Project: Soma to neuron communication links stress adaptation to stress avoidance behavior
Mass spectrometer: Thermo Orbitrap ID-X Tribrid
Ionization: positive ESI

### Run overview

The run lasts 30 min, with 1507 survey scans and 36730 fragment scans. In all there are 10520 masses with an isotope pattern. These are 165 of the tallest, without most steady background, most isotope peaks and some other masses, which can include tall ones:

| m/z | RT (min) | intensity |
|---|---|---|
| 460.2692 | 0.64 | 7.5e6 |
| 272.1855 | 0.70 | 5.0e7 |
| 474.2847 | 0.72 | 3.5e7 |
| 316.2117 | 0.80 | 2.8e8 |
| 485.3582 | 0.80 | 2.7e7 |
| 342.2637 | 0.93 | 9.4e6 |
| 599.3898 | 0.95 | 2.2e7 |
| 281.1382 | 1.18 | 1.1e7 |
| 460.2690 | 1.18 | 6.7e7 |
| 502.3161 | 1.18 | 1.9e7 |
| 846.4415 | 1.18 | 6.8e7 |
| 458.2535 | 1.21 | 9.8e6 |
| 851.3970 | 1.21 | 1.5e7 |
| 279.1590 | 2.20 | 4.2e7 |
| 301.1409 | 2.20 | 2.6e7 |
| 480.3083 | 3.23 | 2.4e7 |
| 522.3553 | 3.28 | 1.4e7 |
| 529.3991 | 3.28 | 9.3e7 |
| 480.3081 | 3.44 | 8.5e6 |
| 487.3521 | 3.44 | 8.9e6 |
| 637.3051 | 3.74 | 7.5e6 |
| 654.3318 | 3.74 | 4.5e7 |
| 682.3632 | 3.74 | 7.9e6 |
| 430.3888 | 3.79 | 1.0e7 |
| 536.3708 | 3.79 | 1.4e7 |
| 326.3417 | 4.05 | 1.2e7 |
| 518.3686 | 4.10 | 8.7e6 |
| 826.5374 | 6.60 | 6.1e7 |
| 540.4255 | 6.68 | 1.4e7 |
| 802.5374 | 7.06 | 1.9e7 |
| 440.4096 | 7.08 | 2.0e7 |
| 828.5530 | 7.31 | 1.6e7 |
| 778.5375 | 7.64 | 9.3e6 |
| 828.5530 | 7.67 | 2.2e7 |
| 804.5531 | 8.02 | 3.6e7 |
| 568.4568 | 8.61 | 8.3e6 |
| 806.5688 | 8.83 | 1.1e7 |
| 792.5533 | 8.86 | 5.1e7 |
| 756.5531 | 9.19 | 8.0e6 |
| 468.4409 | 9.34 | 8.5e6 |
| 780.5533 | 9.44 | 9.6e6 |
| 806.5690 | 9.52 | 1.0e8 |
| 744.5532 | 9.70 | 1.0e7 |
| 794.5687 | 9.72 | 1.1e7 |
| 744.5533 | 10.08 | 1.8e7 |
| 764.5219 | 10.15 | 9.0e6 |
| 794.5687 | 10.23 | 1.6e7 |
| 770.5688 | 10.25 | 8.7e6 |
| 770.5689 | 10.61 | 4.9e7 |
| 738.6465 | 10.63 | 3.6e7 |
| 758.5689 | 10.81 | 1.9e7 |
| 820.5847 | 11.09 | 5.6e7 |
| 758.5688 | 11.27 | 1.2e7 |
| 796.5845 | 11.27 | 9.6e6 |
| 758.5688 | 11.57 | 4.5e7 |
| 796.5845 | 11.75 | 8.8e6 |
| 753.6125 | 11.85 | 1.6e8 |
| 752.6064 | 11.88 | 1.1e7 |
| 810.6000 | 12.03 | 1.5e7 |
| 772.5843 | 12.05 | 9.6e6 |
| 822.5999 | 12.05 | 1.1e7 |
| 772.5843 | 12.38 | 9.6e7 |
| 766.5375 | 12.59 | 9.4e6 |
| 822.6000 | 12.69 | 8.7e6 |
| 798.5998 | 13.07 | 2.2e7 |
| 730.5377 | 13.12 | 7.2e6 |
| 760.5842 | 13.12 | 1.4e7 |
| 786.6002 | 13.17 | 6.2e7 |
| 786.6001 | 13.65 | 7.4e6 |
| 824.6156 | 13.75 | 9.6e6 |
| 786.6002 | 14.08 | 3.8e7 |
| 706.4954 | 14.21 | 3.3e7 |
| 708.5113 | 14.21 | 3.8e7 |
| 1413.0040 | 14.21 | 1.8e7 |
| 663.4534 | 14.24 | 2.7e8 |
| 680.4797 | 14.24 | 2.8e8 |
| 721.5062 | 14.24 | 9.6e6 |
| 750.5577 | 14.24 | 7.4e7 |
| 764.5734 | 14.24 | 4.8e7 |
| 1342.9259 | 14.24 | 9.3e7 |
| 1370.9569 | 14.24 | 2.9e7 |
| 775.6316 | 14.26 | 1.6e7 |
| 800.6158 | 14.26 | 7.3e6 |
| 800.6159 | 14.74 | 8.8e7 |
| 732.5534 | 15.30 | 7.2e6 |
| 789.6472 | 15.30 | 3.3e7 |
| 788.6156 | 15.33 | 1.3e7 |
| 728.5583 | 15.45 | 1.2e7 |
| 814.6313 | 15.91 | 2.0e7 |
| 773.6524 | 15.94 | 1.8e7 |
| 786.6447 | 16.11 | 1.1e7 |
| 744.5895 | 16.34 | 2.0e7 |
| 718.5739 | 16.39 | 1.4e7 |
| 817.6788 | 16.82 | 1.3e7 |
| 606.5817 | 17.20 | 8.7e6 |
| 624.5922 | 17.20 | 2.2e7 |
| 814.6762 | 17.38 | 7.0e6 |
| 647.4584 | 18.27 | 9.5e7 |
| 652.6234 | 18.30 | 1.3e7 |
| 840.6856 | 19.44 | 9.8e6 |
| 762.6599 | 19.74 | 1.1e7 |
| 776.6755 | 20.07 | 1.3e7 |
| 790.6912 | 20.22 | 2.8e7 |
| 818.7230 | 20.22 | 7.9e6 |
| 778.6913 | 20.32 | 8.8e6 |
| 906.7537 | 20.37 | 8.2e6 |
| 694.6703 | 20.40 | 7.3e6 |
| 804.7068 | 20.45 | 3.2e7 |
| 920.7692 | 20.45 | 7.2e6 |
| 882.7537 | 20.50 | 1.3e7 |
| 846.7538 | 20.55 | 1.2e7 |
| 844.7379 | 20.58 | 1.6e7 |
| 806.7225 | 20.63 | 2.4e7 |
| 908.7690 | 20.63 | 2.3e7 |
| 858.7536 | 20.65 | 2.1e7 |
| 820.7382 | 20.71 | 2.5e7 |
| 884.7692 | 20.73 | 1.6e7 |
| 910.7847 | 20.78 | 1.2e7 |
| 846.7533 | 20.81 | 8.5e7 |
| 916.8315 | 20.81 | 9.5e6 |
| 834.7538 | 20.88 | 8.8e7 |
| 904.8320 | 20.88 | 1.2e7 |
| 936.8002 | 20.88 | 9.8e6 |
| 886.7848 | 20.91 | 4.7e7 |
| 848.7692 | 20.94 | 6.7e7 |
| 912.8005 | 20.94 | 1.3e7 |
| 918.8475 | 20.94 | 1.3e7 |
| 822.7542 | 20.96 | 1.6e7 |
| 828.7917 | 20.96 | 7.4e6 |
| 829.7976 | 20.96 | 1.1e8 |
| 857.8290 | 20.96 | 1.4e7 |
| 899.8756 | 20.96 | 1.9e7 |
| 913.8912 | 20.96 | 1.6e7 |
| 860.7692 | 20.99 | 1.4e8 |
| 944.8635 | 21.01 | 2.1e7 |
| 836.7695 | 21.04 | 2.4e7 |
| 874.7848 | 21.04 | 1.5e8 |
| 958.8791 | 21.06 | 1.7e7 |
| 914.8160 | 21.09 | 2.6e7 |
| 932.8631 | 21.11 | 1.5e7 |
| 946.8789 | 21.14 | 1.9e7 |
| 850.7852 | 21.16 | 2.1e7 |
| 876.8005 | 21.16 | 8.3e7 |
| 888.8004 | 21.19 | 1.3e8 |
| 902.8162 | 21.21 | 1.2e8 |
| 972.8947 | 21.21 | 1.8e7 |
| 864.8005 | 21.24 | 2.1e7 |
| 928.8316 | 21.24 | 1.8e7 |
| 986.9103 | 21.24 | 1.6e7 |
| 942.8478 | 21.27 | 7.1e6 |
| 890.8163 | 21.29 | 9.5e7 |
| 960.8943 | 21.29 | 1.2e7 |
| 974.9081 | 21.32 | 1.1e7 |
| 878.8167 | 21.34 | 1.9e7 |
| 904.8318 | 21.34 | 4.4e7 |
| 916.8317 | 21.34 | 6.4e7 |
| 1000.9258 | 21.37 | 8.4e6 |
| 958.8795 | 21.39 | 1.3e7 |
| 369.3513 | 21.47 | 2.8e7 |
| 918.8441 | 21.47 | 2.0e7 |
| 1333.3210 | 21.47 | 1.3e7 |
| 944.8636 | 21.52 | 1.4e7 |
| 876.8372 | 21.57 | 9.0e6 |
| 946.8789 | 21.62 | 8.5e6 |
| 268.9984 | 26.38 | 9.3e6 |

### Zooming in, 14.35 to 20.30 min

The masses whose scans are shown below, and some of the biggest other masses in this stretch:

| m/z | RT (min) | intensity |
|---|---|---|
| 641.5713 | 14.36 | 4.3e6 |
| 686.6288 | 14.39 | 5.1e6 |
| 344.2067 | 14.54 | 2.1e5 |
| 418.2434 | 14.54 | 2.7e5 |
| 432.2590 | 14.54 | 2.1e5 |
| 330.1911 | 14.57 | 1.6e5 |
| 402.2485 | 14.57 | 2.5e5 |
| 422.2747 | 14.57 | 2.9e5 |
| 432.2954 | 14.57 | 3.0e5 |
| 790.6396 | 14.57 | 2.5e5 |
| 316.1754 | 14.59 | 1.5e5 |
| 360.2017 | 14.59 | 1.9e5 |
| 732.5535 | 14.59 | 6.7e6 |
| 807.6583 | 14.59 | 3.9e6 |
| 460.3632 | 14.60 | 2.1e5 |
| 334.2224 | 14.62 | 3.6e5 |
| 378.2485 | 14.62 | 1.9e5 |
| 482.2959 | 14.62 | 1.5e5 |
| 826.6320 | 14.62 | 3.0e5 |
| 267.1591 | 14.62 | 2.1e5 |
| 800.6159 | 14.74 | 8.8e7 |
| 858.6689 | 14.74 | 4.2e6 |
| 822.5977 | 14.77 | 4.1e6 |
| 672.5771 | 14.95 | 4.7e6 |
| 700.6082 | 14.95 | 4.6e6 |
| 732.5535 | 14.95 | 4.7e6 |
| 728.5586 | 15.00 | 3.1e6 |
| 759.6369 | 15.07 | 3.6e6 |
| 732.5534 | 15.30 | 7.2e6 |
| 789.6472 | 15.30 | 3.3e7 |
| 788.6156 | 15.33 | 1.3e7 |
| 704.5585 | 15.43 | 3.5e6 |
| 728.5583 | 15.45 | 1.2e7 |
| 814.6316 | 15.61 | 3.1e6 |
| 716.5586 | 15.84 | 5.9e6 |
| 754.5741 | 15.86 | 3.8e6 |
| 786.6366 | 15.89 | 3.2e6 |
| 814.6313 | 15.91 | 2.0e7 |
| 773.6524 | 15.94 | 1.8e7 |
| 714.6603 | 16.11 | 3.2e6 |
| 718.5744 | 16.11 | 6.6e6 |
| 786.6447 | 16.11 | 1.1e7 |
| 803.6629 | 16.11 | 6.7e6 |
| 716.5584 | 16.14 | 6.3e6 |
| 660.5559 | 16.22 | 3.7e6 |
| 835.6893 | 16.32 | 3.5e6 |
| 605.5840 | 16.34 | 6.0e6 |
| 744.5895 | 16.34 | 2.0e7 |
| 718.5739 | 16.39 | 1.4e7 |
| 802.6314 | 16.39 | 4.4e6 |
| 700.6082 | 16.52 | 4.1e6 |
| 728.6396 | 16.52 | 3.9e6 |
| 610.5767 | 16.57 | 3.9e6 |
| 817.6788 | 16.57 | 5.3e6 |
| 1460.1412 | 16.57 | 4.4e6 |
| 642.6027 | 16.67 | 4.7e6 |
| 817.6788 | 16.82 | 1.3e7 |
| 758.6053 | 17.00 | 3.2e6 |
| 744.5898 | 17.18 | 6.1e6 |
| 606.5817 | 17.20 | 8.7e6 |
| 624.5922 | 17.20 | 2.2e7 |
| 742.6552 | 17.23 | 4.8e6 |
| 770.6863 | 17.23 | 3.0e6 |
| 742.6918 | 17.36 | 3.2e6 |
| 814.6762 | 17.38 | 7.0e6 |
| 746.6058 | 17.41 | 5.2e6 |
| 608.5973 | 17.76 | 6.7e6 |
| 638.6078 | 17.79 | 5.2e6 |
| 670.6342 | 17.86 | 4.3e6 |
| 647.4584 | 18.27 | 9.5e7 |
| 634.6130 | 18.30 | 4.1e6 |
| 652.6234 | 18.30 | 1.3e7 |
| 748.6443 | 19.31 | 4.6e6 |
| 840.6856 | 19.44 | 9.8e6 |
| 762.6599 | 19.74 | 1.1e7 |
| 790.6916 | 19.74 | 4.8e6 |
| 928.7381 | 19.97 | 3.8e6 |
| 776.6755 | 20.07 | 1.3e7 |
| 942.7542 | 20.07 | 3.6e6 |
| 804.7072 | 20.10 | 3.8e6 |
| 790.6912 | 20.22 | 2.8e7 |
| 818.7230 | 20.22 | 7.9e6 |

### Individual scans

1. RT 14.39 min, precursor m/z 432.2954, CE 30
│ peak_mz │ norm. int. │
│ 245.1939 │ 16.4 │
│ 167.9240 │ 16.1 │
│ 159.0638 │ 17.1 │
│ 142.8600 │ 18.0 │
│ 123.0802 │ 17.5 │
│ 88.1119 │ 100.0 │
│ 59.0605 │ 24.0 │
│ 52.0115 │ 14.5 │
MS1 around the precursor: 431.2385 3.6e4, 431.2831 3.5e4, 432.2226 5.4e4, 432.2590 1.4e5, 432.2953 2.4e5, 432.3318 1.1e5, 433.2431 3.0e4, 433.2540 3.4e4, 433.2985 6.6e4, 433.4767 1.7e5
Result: Ion formula probably C22H42NO7+. This scan alone may not settle the call. (p = 0.71) The spectrum may be mixed.
Peak formulas, by exact mass:
88.1119 C5H14N+
123.0802 C8H11O+

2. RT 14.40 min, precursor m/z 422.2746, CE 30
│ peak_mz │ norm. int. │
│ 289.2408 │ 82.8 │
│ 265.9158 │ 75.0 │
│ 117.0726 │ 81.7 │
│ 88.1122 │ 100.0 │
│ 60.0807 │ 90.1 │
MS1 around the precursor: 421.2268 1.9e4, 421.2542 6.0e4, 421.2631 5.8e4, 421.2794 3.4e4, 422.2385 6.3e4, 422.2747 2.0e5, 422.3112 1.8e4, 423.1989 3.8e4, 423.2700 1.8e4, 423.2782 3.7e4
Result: Ion formula probably C20H40NO8+. Another ion of the same compound would help confirm this.

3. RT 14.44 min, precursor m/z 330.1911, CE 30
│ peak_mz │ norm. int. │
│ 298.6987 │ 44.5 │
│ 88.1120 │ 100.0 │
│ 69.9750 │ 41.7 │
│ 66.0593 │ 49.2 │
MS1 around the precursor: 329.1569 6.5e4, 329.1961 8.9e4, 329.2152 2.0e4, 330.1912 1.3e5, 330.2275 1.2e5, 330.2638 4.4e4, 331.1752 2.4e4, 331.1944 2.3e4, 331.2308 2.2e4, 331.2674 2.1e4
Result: Ion formula probably C16H28NO6+. This scan alone may not settle the call. Much of the strong signal is not assigned to this ion. The spectrum may be mixed.

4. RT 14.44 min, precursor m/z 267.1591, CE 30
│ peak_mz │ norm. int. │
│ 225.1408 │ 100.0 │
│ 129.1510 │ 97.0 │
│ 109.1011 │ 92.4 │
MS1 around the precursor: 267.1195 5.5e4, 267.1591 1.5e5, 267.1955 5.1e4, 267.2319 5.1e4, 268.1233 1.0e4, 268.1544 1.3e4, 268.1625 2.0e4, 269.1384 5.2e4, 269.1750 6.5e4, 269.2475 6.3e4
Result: Ion formula probably C15H23O4+. This scan alone may not settle the call. Much of the strong signal is not assigned to this ion. The spectrum may be mixed.

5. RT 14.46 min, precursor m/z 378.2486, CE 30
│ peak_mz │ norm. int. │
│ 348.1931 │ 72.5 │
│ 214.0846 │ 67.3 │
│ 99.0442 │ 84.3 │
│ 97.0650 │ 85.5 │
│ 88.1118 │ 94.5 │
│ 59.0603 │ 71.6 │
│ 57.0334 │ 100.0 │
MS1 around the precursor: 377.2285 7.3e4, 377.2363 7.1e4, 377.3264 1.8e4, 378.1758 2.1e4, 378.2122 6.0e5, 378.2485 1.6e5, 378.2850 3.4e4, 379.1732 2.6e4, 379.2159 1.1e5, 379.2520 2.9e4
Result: The ion is C18H36NO7+. This scan alone may not settle the call. (p = 0.96) The spectrum may be mixed.
Peak formulas, by exact mass:
57.0334 C3H5O+
97.0650 C6H9O+
99.0442 C5H7O2+

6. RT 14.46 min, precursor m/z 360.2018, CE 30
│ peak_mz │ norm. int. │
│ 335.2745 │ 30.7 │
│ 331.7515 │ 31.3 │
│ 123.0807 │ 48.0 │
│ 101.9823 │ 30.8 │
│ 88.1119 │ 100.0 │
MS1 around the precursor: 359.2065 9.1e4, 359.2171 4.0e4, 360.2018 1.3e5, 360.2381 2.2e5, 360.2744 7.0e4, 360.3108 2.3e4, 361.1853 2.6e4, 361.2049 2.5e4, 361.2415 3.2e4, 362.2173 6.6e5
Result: Ion formula probably C17H30NO7+. Another ion of the same compound would help confirm this. (p = 0.68) The spectrum may be mixed.
Peak formulas, by exact mass:
88.1119 C5H14N+
101.9823 C2NO4+
123.0807 C8H11O+

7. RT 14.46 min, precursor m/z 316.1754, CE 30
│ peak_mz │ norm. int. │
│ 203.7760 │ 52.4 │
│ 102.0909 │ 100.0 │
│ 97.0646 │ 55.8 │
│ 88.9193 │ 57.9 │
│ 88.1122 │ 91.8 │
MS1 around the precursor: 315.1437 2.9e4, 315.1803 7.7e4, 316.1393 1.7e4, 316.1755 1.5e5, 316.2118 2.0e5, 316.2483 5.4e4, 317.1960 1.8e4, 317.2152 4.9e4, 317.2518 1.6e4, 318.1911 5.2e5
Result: Ion formula probably C15H26NO6+. This scan alone may not settle the call. (p = 0.88) The spectrum may be mixed.
Peak formulas, by exact mass:
88.1122 C5H14N+
97.0646 C6H9O+
102.0909 C5H12NO+

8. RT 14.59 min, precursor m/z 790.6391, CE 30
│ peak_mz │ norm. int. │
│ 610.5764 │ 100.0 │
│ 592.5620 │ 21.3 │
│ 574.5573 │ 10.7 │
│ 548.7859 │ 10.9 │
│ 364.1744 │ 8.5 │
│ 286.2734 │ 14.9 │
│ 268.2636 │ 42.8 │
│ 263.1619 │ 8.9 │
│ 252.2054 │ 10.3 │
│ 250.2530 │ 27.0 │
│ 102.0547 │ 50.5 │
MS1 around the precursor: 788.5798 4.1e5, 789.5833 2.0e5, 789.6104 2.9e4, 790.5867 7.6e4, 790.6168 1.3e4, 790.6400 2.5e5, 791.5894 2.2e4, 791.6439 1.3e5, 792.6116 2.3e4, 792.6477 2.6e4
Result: C44H88NO10+; most likely C44H87NO10 as [M+H]+. No structure assigned. (p = 0.96). Likely class: Fatty Acyls.
Peak formulas, by exact mass:
102.0547 C4H8NO2+
250.2530 C17H32N+
268.2636 C17H34NO+
286.2734 C17H36NO2+
610.5764 C38H76NO4+

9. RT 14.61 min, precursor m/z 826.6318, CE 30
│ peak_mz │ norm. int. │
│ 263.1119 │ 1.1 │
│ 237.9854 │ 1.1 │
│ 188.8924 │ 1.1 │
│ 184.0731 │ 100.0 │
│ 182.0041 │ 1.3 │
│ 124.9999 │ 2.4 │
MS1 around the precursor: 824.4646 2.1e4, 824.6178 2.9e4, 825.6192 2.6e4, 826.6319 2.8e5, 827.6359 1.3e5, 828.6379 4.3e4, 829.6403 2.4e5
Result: The ion is C47H89NO8P+. (p = 0.99). Likely class: Glycerophospholipids.
Peak formulas, by exact mass:
184.0731 C5H15NO4P+

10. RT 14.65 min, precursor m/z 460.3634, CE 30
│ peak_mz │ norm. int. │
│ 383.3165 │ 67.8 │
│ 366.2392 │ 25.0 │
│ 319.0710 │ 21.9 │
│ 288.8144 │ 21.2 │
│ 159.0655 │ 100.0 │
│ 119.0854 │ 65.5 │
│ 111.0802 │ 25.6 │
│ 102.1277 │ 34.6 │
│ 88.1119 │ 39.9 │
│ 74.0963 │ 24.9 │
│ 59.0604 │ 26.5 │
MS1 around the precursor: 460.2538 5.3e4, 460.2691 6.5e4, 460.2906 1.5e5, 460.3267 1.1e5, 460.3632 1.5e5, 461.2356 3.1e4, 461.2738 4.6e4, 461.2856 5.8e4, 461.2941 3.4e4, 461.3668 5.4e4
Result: The ion is C25H50NO6+. (p = 0.96).
Peak formulas, by exact mass:
111.0802 C7H11O+
119.0854 C9H11+
159.0655 C7H11O4+

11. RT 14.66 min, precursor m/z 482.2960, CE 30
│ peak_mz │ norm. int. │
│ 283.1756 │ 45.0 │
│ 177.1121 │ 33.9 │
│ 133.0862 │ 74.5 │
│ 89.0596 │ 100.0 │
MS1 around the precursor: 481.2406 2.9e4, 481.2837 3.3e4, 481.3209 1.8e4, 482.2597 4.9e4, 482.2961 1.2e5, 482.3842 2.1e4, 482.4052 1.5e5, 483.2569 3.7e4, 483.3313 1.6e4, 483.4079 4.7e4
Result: The ion is C22H44NO10+. (p = 0.97).
Peak formulas, by exact mass:
89.0596 C4H9O2+
133.0862 C6H13O3+
177.1121 C8H17O4+

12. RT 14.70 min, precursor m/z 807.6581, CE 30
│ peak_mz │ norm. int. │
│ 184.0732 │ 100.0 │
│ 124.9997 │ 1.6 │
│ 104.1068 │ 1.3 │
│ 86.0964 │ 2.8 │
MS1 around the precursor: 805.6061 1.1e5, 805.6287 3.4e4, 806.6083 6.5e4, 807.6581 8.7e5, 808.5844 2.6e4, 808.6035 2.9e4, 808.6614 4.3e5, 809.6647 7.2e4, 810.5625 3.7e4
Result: The ion is C44H92N2O8P+. (p = 1.00). Likely class: Glycerophospholipids.
Peak formulas, by exact mass:
184.0732 C5H15NO4P+

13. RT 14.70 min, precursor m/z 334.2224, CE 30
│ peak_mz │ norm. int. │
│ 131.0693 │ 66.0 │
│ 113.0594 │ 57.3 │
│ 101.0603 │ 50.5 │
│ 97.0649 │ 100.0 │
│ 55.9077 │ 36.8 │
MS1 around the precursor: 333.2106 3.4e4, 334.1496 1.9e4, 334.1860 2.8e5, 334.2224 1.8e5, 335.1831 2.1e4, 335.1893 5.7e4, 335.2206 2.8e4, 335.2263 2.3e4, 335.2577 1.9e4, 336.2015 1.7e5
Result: The ion is C16H32NO6+. (p = 0.95).
Peak formulas, by exact mass:
97.0649 C6H9O+
101.0603 C5H9O2+
113.0594 C6H9O2+
131.0693 C6H11O3+

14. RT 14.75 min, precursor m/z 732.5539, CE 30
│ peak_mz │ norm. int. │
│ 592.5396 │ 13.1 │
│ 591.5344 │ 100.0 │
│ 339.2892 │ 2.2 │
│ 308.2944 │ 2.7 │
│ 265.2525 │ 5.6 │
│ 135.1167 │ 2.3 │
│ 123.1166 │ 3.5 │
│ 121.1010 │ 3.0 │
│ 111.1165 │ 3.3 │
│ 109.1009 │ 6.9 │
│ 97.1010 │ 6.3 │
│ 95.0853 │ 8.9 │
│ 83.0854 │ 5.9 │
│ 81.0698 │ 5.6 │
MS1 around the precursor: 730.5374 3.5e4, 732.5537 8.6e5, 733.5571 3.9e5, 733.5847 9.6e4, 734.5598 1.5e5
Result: Fragments are those of a phosphatidylethanolamine. Mass fits PE 35:1, C40H78NO8P, as [M+H]+.
Peak formulas, by exact mass:
81.0698 C6H9+
83.0854 C6H11+
95.0853 C7H11+
97.1010 C7H13+
109.1009 C8H13+
265.2525 C18H33O+
591.5344 C38H71O4+

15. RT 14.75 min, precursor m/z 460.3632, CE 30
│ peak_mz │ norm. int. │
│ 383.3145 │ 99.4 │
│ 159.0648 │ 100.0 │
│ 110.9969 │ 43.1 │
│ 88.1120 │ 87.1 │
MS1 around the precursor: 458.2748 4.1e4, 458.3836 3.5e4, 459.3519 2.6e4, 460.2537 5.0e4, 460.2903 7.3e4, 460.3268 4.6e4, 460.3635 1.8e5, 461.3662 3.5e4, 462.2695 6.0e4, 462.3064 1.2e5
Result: The ion is C25H50NO6+. (p = 0.96).
Peak formulas, by exact mass:
159.0648 C7H11O4+
383.3145 C23H43O4+ loss of C2H7NO2

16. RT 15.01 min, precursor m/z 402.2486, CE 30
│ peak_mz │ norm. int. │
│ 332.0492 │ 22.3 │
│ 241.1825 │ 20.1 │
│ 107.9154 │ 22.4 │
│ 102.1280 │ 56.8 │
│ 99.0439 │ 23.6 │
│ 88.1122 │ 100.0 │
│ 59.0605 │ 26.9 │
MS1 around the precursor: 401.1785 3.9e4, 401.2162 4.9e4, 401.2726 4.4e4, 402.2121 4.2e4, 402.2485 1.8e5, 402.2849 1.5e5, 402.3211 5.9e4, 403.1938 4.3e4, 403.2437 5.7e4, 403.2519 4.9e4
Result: Ion formula probably C20H36NO7+. Another ion of the same compound would help confirm this. (p = 0.67) The spectrum may be mixed.
Peak formulas, by exact mass:
88.1122 C5H14N+
99.0439 C5H7O2+
102.1280 C6H16N+
241.1825 C17H23N+•

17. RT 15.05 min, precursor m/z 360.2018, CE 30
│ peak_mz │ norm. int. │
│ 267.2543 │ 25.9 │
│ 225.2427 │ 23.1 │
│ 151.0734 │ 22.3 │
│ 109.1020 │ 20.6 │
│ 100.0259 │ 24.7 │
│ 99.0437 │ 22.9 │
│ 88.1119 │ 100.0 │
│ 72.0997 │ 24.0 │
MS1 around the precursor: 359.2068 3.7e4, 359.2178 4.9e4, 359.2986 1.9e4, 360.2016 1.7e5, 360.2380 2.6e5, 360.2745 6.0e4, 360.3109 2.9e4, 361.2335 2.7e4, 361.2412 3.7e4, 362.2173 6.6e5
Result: Ion formula probably C17H30NO7+. Another ion of the same compound would help confirm this. The spectrum may be mixed.

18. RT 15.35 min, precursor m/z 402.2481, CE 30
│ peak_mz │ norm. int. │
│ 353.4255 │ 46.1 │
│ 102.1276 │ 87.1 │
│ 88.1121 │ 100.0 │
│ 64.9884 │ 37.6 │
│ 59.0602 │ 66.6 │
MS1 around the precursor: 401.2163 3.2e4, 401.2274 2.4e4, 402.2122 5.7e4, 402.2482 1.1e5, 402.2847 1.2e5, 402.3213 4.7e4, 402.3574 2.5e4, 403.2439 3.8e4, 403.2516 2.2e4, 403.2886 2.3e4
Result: Ion formula probably C20H36NO7+. Another ion of the same compound would help confirm this. (p = 0.59) The spectrum may be mixed.
Peak formulas, by exact mass:
88.1121 C5H14N+
102.1276 C6H16N+

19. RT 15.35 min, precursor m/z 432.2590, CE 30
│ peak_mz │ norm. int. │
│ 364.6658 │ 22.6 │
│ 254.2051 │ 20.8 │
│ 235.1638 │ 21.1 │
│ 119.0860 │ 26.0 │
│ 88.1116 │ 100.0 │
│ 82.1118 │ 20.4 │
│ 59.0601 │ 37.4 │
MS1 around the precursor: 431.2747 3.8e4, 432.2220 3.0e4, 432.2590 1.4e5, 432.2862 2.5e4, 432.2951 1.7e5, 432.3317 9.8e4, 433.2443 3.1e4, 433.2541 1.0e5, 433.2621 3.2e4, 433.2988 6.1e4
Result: Low-mass fragments fit 88.1116 C5H14N+, 59.0601 C2H7N2+. The spectrum may be mixed.

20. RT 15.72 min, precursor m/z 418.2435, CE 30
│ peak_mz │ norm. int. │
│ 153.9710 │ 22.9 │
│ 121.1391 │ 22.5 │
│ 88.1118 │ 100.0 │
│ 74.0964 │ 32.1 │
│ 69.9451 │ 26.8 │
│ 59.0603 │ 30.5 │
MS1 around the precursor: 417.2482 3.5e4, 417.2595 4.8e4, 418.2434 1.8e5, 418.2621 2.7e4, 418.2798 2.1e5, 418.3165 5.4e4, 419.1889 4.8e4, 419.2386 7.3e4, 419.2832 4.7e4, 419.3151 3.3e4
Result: Low-mass fragments fit 88.1118 C5H14N+, 74.0964 C4H12N+, 59.0603 C2H7N2+. The spectrum may be mixed.

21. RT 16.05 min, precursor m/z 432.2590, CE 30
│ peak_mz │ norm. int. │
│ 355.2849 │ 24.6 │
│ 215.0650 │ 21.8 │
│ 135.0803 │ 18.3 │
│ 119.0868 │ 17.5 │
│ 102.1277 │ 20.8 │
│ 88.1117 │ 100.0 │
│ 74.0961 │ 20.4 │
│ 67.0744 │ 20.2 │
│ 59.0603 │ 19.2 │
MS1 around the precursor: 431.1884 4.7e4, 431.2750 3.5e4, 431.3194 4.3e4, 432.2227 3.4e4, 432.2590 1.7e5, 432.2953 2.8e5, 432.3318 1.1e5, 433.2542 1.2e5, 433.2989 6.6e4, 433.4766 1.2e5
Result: Low-mass fragments fit 135.0803 C9H11O+, 102.1277 C6H16N+, 88.1117 C5H14N+, 74.0961 C4H12N+, 59.0603 C2H7N2+. The spectrum may be mixed.

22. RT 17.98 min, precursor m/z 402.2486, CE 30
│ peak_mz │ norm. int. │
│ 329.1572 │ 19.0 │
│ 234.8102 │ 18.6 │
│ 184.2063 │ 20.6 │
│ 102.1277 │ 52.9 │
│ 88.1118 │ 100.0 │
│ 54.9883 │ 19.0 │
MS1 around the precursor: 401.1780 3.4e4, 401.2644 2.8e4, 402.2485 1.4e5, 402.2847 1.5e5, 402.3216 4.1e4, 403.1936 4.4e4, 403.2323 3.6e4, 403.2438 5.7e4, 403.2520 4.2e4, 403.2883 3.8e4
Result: Low-mass fragments fit 102.1277 C6H16N+, 88.1118 C5H14N+. Formula candidates: C20H36NO7+ 0.30. The spectrum may be mixed.

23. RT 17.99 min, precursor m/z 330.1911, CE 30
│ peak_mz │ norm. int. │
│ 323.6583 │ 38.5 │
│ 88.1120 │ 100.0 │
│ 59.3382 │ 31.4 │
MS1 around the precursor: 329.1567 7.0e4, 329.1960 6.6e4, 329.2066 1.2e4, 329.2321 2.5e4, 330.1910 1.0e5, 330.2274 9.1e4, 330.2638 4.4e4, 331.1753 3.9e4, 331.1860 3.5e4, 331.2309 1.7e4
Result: Ion formula probably C16H28NO6+. This scan alone may not settle the call. (p = 0.83) The spectrum may be mixed.
Peak formulas, by exact mass:
88.1120 C5H14N+

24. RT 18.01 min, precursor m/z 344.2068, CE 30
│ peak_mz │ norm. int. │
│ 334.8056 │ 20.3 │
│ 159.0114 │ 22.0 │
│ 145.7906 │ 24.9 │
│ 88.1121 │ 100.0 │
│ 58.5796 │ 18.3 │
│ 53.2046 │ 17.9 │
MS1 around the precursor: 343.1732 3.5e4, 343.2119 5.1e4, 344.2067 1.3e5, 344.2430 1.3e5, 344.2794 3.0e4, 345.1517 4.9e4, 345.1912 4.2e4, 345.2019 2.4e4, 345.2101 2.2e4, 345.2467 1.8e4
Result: Ion formula probably C17H30NO6+. Another ion of the same compound would help confirm this. Much of the strong signal is not assigned to this ion. The spectrum may be mixed.

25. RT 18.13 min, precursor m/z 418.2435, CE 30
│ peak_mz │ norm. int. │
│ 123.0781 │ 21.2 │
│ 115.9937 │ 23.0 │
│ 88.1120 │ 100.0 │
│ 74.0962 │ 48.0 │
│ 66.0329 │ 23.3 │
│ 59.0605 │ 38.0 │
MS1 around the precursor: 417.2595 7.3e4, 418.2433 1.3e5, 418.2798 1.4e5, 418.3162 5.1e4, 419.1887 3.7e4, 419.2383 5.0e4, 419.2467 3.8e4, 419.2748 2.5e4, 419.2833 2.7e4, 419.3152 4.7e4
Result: Low-mass fragments fit 88.1120 C5H14N+, 74.0962 C4H12N+, 59.0605 C2H7N2+. The spectrum may be mixed.

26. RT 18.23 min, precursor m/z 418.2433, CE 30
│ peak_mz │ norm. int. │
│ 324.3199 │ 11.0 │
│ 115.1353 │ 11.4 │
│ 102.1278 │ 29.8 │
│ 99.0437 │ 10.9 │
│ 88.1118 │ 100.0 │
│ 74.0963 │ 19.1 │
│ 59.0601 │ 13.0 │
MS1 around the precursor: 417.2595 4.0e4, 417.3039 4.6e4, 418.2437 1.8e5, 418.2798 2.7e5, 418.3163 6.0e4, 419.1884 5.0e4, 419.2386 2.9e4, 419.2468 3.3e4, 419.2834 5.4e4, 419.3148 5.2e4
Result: Low-mass fragments fit 102.1278 C6H16N+, 99.0437 C5H7O2+, 88.1118 C5H14N+, 74.0963 C4H12N+. Formula candidates: C20H36NO8+ 0.88. The spectrum may be mixed.

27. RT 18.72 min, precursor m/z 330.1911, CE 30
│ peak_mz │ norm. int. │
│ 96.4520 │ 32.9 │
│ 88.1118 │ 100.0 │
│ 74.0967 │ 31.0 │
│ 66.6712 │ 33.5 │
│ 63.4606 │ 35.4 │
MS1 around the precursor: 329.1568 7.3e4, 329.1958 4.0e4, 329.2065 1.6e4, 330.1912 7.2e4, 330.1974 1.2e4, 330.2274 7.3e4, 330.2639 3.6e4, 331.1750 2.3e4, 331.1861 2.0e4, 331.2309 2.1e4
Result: Ion formula probably C16H28NO6+. (p = 0.68) The spectrum may be mixed.
Peak formulas, by exact mass:
74.0967 C4H12N+
88.1118 C5H14N+

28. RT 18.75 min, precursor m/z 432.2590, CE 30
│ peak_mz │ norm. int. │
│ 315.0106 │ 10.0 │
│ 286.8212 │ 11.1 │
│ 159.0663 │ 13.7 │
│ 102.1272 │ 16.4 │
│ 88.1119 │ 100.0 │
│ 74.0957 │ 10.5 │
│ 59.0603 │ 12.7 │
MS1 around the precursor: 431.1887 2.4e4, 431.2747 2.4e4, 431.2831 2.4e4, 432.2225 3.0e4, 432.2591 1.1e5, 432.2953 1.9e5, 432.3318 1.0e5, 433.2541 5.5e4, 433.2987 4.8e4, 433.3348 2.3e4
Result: Low-mass fragments fit 159.0663 C8H7N4+, 102.1272 C6H16N+, 88.1119 C5H14N+, 59.0603 C2H7N2+. The spectrum may be mixed.

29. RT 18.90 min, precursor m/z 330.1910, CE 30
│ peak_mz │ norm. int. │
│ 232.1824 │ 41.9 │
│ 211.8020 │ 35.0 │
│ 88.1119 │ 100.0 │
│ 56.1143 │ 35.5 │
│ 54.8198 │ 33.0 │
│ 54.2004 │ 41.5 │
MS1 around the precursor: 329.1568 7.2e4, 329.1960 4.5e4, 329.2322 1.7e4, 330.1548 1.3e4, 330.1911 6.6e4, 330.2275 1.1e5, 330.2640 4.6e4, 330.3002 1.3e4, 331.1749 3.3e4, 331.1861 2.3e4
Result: Ion formula probably C16H28NO6+. Much of the strong signal is not assigned to this ion. The spectrum may be mixed.

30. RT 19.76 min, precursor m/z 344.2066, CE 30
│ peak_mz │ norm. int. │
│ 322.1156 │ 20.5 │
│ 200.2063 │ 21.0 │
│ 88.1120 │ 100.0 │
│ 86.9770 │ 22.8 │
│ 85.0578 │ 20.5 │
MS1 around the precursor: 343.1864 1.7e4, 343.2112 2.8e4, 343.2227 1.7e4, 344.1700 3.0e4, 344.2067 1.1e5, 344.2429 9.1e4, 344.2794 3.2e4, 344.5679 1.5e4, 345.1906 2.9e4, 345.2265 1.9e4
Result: Ion formula probably C17H30NO6+. Another ion of the same compound would help confirm this. (p = 0.79) The spectrum may be mixed.
Peak formulas, by exact mass:
88.1120 C5H14N+

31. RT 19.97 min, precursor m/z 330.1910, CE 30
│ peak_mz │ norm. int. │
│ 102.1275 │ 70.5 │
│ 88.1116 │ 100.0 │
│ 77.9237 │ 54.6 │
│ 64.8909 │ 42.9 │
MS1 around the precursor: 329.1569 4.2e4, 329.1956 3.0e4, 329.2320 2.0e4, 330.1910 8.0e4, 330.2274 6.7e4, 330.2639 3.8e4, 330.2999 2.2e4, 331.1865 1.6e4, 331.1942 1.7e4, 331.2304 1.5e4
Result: Ion formula probably C16H28NO6+. (p = 0.89) The spectrum may be mixed.
Structure candidates for C16H27NO6 [M+H]+, most likely first:
0.26 Gabapentin enacarbil, CC(OC(=O)NCC1(CC(=O)O)CCCCC1)OC(=O)C(C)C
0.74 other
Peak formulas, by exact mass:
88.1116 C5H14N+
102.1275 C6H16N+

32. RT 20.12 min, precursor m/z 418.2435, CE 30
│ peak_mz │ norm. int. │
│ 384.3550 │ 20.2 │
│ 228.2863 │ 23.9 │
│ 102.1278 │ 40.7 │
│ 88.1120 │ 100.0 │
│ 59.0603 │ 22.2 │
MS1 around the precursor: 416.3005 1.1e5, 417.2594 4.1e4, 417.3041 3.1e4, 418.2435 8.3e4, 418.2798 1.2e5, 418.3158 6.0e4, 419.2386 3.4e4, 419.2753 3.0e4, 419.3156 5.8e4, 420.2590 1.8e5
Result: Low-mass fragments fit 102.1278 C6H16N+, 88.1120 C5H14N+, 59.0603 C2H7N2+. The spectrum may be mixed.

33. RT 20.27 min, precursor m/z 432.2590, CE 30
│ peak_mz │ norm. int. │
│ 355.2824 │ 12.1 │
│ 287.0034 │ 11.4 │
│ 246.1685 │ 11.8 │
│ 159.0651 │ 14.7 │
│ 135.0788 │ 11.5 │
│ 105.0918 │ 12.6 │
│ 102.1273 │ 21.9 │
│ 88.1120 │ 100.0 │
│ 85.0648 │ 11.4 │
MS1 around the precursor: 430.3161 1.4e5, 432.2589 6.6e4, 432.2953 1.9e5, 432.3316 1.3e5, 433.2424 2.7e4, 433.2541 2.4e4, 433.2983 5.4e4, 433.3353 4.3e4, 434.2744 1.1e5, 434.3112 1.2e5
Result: Low-mass fragments fit 159.0651 C7H11O4+, 102.1273 C6H16N+, 88.1120 C5H14N+, 85.0648 C5H9O+. The spectrum may be mixed.

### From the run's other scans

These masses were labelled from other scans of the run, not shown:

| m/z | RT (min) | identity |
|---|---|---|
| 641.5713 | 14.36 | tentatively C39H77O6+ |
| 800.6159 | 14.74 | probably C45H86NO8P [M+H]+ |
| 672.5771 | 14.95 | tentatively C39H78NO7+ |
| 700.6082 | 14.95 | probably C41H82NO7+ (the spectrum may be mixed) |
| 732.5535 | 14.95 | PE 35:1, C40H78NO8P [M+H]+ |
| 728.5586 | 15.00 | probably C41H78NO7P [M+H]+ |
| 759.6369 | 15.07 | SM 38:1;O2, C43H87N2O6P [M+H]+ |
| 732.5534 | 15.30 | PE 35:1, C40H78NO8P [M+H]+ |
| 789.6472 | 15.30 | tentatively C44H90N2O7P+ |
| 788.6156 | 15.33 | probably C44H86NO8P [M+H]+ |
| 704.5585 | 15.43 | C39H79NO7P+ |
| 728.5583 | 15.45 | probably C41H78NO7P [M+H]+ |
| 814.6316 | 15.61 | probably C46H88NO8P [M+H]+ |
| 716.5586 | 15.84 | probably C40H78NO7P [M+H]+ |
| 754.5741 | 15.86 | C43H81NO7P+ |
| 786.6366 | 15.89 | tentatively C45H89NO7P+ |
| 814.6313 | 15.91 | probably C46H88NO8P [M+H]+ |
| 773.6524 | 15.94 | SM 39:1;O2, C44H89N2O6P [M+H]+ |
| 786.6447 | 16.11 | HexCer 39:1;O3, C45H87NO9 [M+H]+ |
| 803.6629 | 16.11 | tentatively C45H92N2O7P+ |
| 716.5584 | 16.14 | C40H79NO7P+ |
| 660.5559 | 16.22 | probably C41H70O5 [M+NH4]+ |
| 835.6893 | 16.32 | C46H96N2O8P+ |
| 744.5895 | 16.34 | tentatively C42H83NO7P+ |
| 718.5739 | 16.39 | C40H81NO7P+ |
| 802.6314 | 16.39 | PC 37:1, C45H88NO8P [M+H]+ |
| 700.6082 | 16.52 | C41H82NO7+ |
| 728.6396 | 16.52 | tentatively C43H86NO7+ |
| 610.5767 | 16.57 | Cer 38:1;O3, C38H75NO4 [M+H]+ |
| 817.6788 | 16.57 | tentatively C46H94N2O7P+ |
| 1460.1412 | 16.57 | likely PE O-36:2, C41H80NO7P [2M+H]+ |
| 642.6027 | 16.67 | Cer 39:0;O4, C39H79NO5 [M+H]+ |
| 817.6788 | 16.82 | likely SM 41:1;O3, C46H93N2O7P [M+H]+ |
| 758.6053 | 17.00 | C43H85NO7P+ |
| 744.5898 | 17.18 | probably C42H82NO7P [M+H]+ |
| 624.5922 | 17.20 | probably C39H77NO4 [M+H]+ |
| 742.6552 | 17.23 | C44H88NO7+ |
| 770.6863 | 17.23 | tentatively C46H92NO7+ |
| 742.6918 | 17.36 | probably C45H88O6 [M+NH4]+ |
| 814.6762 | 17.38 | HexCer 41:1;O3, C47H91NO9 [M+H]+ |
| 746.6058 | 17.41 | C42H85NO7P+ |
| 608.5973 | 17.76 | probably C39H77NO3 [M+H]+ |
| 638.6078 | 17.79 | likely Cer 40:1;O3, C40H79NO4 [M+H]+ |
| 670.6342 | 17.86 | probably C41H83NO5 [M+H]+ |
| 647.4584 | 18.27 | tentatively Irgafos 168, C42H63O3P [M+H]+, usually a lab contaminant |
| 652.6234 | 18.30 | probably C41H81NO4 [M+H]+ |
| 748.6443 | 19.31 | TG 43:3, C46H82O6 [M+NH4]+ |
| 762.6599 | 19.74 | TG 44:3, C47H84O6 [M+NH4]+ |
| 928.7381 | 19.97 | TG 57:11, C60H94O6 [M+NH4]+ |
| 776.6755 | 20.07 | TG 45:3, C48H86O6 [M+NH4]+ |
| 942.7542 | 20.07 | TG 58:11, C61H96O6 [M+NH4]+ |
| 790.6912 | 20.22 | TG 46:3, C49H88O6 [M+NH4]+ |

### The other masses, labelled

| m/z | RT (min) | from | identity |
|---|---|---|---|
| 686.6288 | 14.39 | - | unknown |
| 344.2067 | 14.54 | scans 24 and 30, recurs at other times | tentatively C17H30NO6+ (the spectrum may be mixed) (perhaps background, or a peak's tail) |
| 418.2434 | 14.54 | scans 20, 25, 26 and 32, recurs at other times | unknown (perhaps background, or a peak's tail) |
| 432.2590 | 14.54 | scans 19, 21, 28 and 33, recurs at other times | unknown (perhaps background, or a peak's tail) |
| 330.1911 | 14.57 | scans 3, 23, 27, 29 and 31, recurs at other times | tentatively C16H28NO6+ (the spectrum may be mixed) (perhaps background, or a peak's tail) |
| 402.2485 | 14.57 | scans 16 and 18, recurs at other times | tentatively C20H36NO7+ (the spectrum may be mixed) (perhaps background, or a peak's tail) |
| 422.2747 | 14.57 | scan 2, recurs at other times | tentatively C20H40NO8+ (perhaps background, or a peak's tail) |
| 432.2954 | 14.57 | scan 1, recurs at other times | tentatively C22H42NO7+ (the spectrum may be mixed) (perhaps background, or a peak's tail) |
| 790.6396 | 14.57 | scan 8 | probably C44H87NO10 [M+H]+ |
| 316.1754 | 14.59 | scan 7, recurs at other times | tentatively C15H26NO6+ (the spectrum may be mixed) (perhaps background, or a peak's tail) |
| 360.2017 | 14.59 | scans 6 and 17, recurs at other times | tentatively C17H30NO7+ (the spectrum may be mixed) (perhaps background, or a peak's tail) |
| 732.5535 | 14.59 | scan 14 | PE 35:1, C40H78NO8P [M+H]+ |
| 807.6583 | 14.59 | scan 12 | C44H92N2O8P+ |
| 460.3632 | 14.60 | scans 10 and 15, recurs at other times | C25H50NO6+ (perhaps background, or a peak's tail) |
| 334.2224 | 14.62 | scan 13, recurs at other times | C16H32NO6+ (perhaps background, or a peak's tail) |
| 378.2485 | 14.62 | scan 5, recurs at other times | probably C18H36NO7+ (the spectrum may be mixed) (perhaps background, or a peak's tail) |
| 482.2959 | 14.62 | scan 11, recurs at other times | C22H44NO10+ (perhaps background, or a peak's tail) |
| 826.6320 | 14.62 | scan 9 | C47H89NO8P+ |
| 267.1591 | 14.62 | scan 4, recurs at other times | tentatively C15H23O4+ (the spectrum may be mixed) (perhaps background, or a peak's tail) |
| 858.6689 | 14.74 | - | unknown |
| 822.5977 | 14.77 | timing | probably [M+Na]+ of the molecule that gives 800.6159 (C45H86NO8P) |
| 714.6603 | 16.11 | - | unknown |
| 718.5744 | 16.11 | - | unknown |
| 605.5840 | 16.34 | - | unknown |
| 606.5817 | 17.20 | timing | probably [M+H-H2O]+ of the molecule that gives 624.5922 (C39H77NO4) |
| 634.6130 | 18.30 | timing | probably [M+H-H2O]+ of the molecule that gives 652.6234 (C41H81NO4) |
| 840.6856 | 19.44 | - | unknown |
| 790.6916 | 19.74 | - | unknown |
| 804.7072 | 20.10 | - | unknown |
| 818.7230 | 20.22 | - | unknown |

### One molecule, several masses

- At 14.74 min, 2 masses probably come from one molecule, C45H86NO8P: 800.6159 [M+H]+ and 822.5977 [M+Na]+.
- At 17.20 min, 2 masses probably come from one molecule, C39H77NO4: 624.5922 [M+H]+ and 606.5817 [M+H-H2O]+.
- At 18.30 min, 2 masses probably come from one molecule, C41H81NO4: 652.6234 [M+H]+ and 634.6130 [M+H-H2O]+.